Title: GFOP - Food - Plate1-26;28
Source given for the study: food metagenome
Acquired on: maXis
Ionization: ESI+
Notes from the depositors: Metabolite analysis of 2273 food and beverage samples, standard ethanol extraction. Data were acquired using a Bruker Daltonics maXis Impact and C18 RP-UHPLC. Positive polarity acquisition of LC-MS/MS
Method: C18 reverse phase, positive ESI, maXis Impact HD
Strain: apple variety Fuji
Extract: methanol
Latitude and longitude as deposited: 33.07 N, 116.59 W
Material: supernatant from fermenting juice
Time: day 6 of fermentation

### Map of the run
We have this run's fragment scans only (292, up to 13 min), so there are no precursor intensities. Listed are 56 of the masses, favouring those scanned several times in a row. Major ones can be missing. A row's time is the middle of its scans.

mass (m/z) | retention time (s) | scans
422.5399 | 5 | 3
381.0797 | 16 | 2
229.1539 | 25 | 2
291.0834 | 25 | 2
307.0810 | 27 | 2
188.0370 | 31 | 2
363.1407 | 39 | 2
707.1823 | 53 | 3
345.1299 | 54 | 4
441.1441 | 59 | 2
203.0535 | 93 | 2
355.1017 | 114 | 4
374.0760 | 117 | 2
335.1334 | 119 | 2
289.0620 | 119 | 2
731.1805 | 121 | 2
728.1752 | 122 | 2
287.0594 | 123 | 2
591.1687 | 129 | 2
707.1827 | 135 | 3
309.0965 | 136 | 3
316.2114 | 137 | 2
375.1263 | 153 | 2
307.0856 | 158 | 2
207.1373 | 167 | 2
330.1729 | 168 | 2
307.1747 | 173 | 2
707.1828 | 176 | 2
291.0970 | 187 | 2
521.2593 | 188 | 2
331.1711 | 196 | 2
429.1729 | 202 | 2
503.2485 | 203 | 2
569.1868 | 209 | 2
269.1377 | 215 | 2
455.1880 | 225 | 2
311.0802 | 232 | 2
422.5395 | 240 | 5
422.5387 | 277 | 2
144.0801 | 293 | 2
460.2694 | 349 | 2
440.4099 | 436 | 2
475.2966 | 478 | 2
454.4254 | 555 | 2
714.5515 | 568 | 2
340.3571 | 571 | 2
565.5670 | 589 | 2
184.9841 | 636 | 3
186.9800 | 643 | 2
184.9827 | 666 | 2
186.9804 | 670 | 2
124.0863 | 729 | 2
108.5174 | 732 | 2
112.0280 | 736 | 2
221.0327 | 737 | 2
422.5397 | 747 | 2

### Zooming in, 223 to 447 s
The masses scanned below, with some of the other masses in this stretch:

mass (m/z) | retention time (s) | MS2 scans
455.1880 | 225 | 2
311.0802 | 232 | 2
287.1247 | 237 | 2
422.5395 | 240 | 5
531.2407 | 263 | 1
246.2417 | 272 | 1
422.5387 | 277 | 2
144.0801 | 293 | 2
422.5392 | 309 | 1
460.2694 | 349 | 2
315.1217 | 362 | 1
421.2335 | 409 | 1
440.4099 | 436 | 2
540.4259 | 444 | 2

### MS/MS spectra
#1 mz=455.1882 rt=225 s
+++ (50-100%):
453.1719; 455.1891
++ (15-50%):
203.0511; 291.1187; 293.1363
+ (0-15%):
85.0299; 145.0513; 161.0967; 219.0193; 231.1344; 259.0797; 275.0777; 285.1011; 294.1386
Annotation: C20H32NaO10+; most likely C20H32O10 as [M+Na]+. No structure assigned.
Peaks:
m/z 455.1891 C20H32NaO10+ (precursor)
m/z 293.1363 C16H21O5+
m/z 291.1187 C14H20NaO5+
m/z 259.0797 C11H15O7+
m/z 231.1344 C13H20NaO2+
m/z 203.0511 C6H12NaO6+

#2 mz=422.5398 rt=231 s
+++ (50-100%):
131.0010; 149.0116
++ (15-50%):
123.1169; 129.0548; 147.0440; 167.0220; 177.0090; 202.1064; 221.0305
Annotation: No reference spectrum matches. Formula: undetermined. Fragments with one fitting formula: 129.0548 C6H9O3+, 123.1169 C9H15+.

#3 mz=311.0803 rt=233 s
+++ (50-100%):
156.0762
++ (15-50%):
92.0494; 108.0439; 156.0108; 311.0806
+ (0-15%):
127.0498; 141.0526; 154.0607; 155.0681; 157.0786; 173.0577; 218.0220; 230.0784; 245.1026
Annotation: Likely Sulfadimethoxine, COc1cc(NS(=O)(=O)c2ccc(N)cc2)nc(OC)n1 (C12H14N4O4S, [M+H]+).
Chance of each structure for C12H14N4O4S [M+H]+:
Sulfadimethoxine, COc1cc(NS(=O)(=O)c2ccc(N)cc2)nc(OC)n1: 0.79
sulphamoprine, COc1cc(OC)nc(NS(=O)(=O)c2ccc(N)cc2)n1: 0.09
Sulfadoxine, COc1ncnc(NS(=O)(=O)c2ccc(N)cc2)c1OC: 0.05
none of these: 0.07
Peaks:
m/z 311.0806 C12H15N4O4S+ (precursor)
m/z 245.1026 C12H13N4O2+ loss of H2O2S
m/z 218.0220 C6H8N3O4S+ (*S(=O)(=O)Nc1cc(OC)nc(OC)n1)
m/z 156.0762 C6H10N3O2+ (*Nc1cc(OC)nc(OC)n1)
m/z 156.0108 C6H6NO2S+ (*S(=O)(=O)c1ccc(N)cc1)
m/z 154.0607 C6H8N3O2+ (*Nc1cc(OC)nc(OC)n1)
m/z 108.0439 C6H6NO+
m/z 92.0494 C6H6N+ (*c1ccc(N)cc1)

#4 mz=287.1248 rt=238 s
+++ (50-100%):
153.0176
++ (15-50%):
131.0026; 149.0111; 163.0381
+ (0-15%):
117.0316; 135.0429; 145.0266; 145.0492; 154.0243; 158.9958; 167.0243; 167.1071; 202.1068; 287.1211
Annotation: Likely calcium adduct ion: CaC9H24N2O4Na+.

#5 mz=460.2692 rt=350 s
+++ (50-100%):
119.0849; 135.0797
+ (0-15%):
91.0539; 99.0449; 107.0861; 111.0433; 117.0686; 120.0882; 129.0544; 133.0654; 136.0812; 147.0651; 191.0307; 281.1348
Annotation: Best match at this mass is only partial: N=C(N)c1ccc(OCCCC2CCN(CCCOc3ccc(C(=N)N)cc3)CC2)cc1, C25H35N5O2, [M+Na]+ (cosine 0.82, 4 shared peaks). Formula: undetermined. Fragments with one fitting formula: 119.0849 C9H11+, 91.0539 C7H7+.

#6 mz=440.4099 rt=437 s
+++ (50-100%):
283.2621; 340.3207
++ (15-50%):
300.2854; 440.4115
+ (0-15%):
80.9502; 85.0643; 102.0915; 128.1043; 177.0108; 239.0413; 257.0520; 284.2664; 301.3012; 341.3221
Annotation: C27H54NO3+; most likely C27H53NO3 as [M+H]+. No structure assigned. Likely class: Fatty Acyls. A better scan would help confirm this.
Chance of each structure for C27H53NO3 [M+H]+:
CCCCCCCCCCCCCCCC(=O)OCCN1C(C)(C)CC(O)CC1(C)C (in silico): 0.17
none of these: 0.83
Peaks:
m/z 440.4115 C27H54NO3+ (precursor)
m/z 340.3207 C21H42NO2+
m/z 283.2621 C18H35O2+
m/z 102.0915 C5H12NO+
m/z 85.0643 C5H9O+

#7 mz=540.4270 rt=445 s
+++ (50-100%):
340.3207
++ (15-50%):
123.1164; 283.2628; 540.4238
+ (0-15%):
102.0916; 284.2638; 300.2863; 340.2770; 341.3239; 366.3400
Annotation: C31H58NO6+; most likely C31H57NO6 as [M+H]+. No structure assigned. Likely class: Fatty Acyls.
Chance of each structure for C31H57NO6 [M+H]+:
CCCCCCCCCCCCCCCC(=O)OCCN1C(C)(C)CC(OC(=O)CCC(=O)O)CC1(C)C (in silico): 0.23
none of these: 0.77
Peaks:
m/z 540.4238 C31H58NO6+ (precursor)
m/z 340.3207 C21H42NO2+
m/z 283.2628 C18H35O2+
m/z 123.1164 C9H15+
m/z 102.0916 C5H12NO+

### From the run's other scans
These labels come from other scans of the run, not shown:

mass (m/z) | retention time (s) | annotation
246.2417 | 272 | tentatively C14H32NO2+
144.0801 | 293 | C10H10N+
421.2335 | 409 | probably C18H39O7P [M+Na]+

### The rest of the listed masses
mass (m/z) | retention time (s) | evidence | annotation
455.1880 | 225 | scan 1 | probably C20H32O10 [M+Na]+
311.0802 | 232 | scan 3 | likely Sulfadimethoxine, C12H14N4O4S [M+H]+, often an added standard
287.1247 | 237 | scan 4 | probably a calcium adduct ion
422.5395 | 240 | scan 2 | no label
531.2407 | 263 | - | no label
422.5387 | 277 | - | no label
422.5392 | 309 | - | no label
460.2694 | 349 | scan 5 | no label
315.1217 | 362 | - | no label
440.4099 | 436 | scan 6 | probably C27H53NO3 [M+H]+
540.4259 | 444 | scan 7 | probably C31H57NO6 [M+H]+